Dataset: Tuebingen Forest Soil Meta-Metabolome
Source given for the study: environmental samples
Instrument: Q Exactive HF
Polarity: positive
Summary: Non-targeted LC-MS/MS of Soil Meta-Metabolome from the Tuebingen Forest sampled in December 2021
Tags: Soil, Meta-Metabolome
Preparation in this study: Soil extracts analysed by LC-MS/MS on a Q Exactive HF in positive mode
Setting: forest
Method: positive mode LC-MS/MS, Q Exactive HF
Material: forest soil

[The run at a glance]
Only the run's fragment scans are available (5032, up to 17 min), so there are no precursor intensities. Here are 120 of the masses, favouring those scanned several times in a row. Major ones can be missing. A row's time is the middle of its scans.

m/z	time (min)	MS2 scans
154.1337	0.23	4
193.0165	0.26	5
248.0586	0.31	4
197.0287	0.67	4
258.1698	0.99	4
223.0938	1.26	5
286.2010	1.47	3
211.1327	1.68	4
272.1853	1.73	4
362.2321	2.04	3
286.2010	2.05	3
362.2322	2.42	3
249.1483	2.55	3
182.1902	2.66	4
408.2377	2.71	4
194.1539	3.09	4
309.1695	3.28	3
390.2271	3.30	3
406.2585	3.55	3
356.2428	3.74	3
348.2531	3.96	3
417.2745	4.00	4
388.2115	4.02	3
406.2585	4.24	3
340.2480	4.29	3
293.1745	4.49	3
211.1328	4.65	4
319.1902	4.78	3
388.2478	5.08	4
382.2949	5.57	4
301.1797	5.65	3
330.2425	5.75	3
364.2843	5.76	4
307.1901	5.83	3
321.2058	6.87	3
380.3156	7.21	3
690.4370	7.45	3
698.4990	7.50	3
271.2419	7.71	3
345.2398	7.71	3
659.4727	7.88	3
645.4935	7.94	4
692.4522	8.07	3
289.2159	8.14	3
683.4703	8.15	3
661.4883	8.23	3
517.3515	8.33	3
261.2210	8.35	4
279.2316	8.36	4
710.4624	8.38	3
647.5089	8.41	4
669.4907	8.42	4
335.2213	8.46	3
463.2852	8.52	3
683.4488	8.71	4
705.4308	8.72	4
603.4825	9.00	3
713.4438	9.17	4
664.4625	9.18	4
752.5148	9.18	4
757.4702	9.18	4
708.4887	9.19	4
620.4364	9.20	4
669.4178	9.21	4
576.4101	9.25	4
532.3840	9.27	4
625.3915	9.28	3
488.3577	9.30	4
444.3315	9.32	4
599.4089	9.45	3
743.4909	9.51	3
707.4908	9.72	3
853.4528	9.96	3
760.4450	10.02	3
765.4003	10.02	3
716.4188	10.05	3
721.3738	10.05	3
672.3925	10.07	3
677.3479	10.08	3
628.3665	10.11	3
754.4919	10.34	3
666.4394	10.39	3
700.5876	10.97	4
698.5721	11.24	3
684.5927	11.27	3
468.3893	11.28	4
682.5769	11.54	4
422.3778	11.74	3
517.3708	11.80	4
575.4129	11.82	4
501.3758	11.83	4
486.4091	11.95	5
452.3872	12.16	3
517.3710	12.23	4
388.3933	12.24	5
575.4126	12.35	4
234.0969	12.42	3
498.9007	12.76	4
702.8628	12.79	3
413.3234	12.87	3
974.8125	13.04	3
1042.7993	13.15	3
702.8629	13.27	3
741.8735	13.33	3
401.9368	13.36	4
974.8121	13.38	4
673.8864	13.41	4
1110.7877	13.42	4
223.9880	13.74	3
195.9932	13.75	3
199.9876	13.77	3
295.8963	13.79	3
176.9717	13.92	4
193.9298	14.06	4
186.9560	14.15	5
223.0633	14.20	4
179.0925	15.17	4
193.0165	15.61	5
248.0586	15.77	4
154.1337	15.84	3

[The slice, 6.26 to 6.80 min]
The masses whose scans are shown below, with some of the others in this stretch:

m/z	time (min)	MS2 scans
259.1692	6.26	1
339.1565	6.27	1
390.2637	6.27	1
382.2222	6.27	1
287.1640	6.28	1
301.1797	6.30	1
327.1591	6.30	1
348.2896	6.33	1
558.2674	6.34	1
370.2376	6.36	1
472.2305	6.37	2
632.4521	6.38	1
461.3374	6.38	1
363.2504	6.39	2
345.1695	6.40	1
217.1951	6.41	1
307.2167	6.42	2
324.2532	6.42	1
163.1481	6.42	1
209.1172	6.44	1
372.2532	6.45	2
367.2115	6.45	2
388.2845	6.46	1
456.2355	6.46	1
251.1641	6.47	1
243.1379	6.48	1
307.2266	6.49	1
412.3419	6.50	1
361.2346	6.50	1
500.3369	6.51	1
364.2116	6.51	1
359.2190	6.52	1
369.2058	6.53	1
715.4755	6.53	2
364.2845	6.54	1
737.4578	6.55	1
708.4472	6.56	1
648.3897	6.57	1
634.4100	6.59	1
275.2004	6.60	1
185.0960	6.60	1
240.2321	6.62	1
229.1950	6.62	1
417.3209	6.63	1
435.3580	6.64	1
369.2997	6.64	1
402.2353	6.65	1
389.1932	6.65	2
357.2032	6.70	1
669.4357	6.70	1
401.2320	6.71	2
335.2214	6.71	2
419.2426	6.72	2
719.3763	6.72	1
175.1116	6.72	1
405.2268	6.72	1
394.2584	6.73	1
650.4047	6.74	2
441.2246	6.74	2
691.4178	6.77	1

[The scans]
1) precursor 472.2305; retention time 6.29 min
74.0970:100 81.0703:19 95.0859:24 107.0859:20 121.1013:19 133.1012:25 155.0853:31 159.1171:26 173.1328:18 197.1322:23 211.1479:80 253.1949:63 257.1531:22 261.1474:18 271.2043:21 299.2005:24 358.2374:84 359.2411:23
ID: Low-mass fragments fit 155.0853 C12H11+, 107.0859 C8H11+, 95.0859 C7H11+, 81.0703 C6H9+, 74.0970 C4H12N+. No confident formula. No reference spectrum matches.

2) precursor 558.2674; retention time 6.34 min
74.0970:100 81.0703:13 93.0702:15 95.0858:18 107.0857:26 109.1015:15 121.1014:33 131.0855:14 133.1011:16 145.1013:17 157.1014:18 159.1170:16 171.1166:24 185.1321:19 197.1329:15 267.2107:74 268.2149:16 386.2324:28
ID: Low-mass fragments fit 109.1015 C8H13+, 107.0857 C8H11+, 95.0858 C7H11+, 93.0702 C7H9+, 81.0703 C6H9+. No confident formula. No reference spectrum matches.

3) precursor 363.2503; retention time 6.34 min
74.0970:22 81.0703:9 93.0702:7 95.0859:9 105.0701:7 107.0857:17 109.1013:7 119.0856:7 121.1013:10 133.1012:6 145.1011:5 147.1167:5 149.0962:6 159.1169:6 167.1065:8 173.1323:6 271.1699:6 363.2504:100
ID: Likely formula C20H36O4 ([M+Na]+, ion C20H36NaO4+).
Peak assignments: m/z 363.2504 C20H36NaO4+ (precursor); m/z 167.1065 C10H15O2+; m/z 119.0856 C9H11+; m/z 109.1013 C8H13+; m/z 107.0857 C8H11+; m/z 105.0701 C8H9+; m/z 95.0859 C7H11+; m/z 93.0702 C7H9+; m/z 81.0703 C6H9+

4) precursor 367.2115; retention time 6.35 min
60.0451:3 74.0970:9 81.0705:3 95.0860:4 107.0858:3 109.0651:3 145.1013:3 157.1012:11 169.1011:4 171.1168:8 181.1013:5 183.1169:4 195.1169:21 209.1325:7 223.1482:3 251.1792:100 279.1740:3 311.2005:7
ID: Tentative composition C20H31O6+.
Peak assignments: m/z 251.1792 C19H23+; m/z 195.1169 C15H15+; m/z 181.1013 C14H13+; m/z 95.0860 C7H11+

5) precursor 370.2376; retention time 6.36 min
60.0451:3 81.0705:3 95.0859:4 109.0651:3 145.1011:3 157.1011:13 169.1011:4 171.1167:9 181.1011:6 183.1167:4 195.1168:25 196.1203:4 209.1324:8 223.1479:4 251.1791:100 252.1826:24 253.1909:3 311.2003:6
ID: Tentative composition C23H32NO3+.
Peak assignments: m/z 311.2003 C21H27O2+; m/z 251.1791 C19H23+; m/z 209.1324 C16H17+; m/z 195.1168 C15H15+; m/z 183.1167 C14H15+; m/z 181.1011 C14H13+; m/z 169.1011 C13H13+

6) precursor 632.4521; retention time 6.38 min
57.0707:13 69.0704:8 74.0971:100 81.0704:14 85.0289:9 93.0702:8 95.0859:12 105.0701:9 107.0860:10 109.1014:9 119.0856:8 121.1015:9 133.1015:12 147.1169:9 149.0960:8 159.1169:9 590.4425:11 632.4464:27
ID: Losses from the precursor: C2H2O to 590.4425. Low-mass fragments fit 119.0856 C9H11+, 109.1014 C8H13+, 107.0860 C8H11+, 105.0701 C8H9+, 95.0859 C7H11+, 93.0702 C7H9+, 85.0289 C4H5O2+, 81.0704 C6H9+, 69.0704 C5H9+. No confident formula. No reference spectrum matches.

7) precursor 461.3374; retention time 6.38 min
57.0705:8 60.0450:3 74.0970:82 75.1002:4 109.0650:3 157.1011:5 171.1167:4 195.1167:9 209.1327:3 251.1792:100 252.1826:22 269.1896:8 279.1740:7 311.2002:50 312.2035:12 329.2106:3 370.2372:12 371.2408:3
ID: Tentative composition C30H46NaO2+. This ion alone may not settle the call.
Peak assignments: m/z 311.2002 C21H27O2+; m/z 279.1740 C20H23O+; m/z 269.1896 C19H25O+; m/z 251.1792 C19H23+; m/z 195.1167 C15H15+; m/z 57.0705 C4H9+

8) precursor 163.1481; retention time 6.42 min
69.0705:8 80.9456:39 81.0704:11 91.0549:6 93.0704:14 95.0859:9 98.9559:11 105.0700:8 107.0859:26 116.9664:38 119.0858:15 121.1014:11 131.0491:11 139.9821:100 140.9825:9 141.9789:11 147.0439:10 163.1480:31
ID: The ion is C12H19+. Much of the strong signal is not assigned to this ion.

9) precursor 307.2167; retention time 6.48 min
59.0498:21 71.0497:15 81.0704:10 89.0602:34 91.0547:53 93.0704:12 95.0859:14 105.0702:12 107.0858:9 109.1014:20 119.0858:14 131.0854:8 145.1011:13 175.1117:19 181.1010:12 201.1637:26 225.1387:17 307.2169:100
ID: Likely formula C21H26N2 ([M+H]+, ion C21H27N2+). A better scan would help confirm this.
Peak assignments: m/z 307.2169 C21H27N2+ (precursor); m/z 225.1387 C15H17N2+; m/z 201.1637 C15H21+; m/z 181.1010 C14H13+; m/z 119.0858 C9H11+; m/z 109.1014 C8H13+; m/z 107.0858 C8H11+; m/z 105.0702 C8H9+; m/z 95.0859 C7H11+; m/z 93.0704 C7H9+; m/z 91.0547 C7H7+; m/z 81.0704 C6H9+

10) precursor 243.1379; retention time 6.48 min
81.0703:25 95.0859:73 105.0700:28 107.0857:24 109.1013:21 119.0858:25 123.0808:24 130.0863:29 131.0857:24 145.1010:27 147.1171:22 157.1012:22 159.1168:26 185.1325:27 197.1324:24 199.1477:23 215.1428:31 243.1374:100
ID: Losses from the precursor: CO to 215.1428, CO2 to 199.1477, CH2O2 to 197.1324. Low-mass fragments fit 123.0808 C8H11O+, 119.0858 C9H11+, 109.1013 C8H13+, 107.0857 C8H11+, 105.0700 C8H9+, 95.0859 C7H11+, 81.0703 C6H9+. No confident formula. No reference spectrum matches.

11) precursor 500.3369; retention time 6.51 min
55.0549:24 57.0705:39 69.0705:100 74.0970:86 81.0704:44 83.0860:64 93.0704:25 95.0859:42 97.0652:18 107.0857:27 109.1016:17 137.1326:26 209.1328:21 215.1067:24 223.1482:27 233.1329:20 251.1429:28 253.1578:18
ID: Tentative composition C30H46NO5+.
Peak assignments: m/z 251.1429 C18H19O+; m/z 233.1329 C18H17+; m/z 223.1482 C17H19+; m/z 215.1067 C14H15O2+; m/z 209.1328 C16H17+; m/z 137.1326 C10H17+; m/z 109.1016 C8H13+; m/z 107.0857 C8H11+; m/z 97.0652 C6H9O+; m/z 95.0859 C7H11+; m/z 93.0704 C7H9+; m/z 83.0860 C6H11+; m/z 81.0704 C6H9+; m/z 74.0970 C4H12N+; m/z 69.0705 C5H9+; m/z 57.0705 C4H9+; m/z 55.0549 C4H7+

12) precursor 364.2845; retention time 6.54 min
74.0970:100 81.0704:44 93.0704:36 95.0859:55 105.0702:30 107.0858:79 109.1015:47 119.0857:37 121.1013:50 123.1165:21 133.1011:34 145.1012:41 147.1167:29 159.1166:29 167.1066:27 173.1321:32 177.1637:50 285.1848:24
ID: Low-mass fragments fit 119.0857 C9H11+, 109.1015 C8H13+, 107.0858 C8H11+, 105.0702 C8H9+, 95.0859 C7H11+, 93.0704 C7H9+, 81.0704 C6H9+. No confident formula. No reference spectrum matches.

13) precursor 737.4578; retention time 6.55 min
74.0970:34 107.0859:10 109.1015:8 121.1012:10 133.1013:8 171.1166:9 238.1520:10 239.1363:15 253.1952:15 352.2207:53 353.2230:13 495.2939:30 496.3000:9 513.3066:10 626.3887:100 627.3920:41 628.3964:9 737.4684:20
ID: Low-mass fragments fit 109.1015 C8H13+, 107.0859 C8H11+. No confident formula. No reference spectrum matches.

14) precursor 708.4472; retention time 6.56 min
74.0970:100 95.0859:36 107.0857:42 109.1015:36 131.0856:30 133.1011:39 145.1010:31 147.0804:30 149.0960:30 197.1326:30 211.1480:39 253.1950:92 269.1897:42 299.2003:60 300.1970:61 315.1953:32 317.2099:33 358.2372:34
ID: Low-mass fragments fit 109.1015 C8H13+, 107.0857 C8H11+, 95.0859 C7H11+. No confident formula. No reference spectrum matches.

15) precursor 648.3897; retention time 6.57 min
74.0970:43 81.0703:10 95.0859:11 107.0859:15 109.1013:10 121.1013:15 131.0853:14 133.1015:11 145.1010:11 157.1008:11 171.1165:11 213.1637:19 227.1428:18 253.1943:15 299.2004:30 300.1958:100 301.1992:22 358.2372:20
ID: Low-mass fragments fit 109.1013 C8H13+, 107.0859 C8H11+, 95.0859 C7H11+, 81.0703 C6H9+, 74.0970 C4H12N+. No confident formula. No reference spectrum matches.

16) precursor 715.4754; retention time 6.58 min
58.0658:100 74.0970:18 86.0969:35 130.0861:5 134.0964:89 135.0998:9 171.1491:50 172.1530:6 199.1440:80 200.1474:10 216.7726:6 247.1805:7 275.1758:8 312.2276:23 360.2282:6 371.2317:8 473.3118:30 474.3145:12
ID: Low-mass fragments fit 171.1491 C9H19N2O+, 134.0964 C9H12N+, 130.0861 C6H12NO2+, 86.0969 C5H12N+, 74.0970 C4H12N+. Often a marker: 86.0969 (leucine or isoleucine immonium); isomers are possible. No confident formula. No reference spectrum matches.

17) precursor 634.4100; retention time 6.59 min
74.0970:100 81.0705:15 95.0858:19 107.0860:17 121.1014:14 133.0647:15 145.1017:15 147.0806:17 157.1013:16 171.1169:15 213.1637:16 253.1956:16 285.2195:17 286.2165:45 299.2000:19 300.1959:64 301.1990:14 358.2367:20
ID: Low-mass fragments fit 107.0860 C8H11+, 95.0858 C7H11+. No confident formula. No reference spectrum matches.

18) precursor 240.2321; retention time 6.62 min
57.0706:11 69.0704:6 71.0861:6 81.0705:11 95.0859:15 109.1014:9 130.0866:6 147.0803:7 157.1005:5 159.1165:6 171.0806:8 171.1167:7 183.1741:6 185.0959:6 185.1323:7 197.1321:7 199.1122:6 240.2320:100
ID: Tentative composition C15H30NO+.

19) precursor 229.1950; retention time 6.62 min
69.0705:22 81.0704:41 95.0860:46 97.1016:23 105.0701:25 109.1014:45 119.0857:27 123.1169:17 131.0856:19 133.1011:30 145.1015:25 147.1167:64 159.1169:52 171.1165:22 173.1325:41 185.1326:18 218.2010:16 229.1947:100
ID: Tentative composition C17H25+.
Peak assignments: m/z 229.1947 C17H25+ (precursor); m/z 185.1326 C14H17+; m/z 119.0857 C9H11+; m/z 109.1014 C8H13+; m/z 105.0701 C8H9+; m/z 97.1016 C7H13+; m/z 95.0860 C7H11+; m/z 81.0704 C6H9+; m/z 69.0705 C5H9+

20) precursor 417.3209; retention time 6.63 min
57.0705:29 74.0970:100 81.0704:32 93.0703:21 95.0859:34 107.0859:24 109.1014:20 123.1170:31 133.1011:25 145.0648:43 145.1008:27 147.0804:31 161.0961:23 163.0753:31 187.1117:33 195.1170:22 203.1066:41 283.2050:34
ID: Low-mass fragments fit 109.1014 C8H13+, 107.0859 C8H11+, 95.0859 C7H11+, 93.0703 C7H9+, 81.0704 C6H9+, 74.0970 C4H12N+. No confident formula. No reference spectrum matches.

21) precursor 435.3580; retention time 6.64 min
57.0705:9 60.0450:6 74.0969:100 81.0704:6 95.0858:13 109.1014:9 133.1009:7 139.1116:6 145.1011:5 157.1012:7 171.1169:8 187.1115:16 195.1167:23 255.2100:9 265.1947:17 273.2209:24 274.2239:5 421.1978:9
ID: Tentative composition C26H47N2O3+. This ion alone may not settle the call.
Peak assignments: m/z 273.2209 C19H29O+; m/z 195.1167 C15H15+; m/z 187.1115 C13H15O+; m/z 139.1116 C9H15O+; m/z 109.1014 C8H13+; m/z 95.0858 C7H11+; m/z 81.0704 C6H9+; m/z 74.0969 C4H12N+; m/z 60.0450 C2H6NO+; m/z 57.0705 C4H9+

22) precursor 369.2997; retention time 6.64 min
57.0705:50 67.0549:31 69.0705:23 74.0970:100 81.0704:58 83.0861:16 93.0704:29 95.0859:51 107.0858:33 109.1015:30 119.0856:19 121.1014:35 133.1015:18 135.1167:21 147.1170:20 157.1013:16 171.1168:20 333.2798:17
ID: The ion is C22H41O4+.
Peak assignments: m/z 333.2798 C22H37O2+; m/z 119.0856 C9H11+; m/z 109.1015 C8H13+; m/z 107.0858 C8H11+; m/z 95.0859 C7H11+; m/z 93.0704 C7H9+; m/z 83.0861 C6H11+; m/z 81.0704 C6H9+; m/z 69.0705 C5H9+; m/z 67.0549 C5H7+; m/z 57.0705 C4H9+

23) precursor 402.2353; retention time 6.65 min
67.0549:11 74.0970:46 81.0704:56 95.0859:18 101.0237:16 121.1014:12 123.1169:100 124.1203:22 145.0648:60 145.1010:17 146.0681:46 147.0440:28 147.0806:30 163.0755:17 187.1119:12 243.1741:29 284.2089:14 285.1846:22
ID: The ion is C24H33O5+. What was isolated is the M+1 isotope of that ion.

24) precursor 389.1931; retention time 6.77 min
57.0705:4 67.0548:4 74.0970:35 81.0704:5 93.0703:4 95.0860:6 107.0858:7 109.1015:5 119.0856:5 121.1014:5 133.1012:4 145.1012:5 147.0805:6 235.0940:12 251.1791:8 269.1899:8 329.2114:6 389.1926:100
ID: Tentative composition C20H30NaO6+.
Peak assignments: m/z 389.1926 C20H30NaO6+ (precursor); m/z 269.1899 C19H25O+; m/z 251.1791 C19H23+; m/z 235.0940 C11H16NaO4+; m/z 119.0856 C9H11+; m/z 109.1015 C8H13+; m/z 107.0858 C8H11+; m/z 95.0860 C7H11+; m/z 93.0703 C7H9+; m/z 81.0704 C6H9+; m/z 67.0548 C5H7+; m/z 57.0705 C4H9+

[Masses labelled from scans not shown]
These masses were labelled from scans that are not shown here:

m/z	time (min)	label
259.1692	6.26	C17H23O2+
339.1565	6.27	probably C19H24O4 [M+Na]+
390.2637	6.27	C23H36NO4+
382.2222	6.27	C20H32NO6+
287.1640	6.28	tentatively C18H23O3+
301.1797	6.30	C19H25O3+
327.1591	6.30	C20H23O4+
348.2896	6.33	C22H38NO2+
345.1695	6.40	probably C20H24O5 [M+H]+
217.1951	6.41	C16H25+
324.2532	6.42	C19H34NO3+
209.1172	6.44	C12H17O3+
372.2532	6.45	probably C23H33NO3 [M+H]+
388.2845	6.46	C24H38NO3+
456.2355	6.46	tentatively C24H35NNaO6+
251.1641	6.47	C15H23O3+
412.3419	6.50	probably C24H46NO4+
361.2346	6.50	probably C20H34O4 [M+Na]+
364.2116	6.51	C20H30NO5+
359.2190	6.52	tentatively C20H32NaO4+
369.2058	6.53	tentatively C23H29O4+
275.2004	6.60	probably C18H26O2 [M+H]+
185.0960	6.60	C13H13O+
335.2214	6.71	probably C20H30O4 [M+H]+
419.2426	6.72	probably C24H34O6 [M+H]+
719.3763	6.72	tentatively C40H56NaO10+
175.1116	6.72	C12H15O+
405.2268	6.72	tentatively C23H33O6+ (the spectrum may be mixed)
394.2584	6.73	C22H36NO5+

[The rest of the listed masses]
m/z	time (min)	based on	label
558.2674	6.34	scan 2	unknown
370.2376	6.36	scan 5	tentatively C23H32NO3+
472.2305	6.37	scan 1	unknown
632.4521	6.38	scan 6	unknown
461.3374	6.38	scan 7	tentatively C30H46NaO2+
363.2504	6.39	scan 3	probably C20H36O4 [M+Na]+
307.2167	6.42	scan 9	probably C21H26N2 [M+H]+
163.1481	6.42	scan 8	probably C12H19+ (the spectrum may be mixed)
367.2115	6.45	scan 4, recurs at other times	tentatively C20H31O6+ (perhaps background, or a peak's tail)
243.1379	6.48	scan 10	unknown
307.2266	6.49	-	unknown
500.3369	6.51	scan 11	tentatively C30H46NO5+
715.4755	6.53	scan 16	unknown
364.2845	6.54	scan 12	unknown
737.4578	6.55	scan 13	unknown
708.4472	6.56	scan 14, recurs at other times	unknown (perhaps background, or a peak's tail)
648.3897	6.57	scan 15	unknown
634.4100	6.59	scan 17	unknown
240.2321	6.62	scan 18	tentatively C15H30NO+
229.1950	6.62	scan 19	tentatively C17H25+
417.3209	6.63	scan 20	unknown
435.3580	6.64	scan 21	tentatively C26H47N2O3+
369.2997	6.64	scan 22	C22H41O4+
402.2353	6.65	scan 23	perhaps an isotope peak of C24H33O5+
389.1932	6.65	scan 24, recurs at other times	tentatively C20H30NaO6+ (perhaps background, or a peak's tail)
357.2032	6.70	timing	probably [M+Na]+ of the molecule that gives 335.2214 (C20H30O4)
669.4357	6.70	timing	probably [2M+H]+ of the molecule that gives 335.2214 (C20H30O4)
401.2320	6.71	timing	probably [M+H-H2O]+ of the molecule that gives 419.2426 (C24H34O6)
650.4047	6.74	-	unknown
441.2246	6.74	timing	probably [M+Na]+ of the molecule that gives 419.2426 (C24H34O6)
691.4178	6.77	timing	probably [2M+Na]+ of the molecule that gives 335.2214 (C20H30O4)

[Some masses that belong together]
- At 6.71 min, 4 masses probably come from one molecule, C20H30O4: 335.2214 [M+H]+, 357.2032 [M+Na]+, 669.4357 [2M+H]+ and 691.4178 [2M+Na]+.
- At 6.72 min, 3 masses probably come from one molecule, C24H34O6: 419.2426 [M+H]+, 441.2246 [M+Na]+ and 401.2320 [M+H-H2O]+.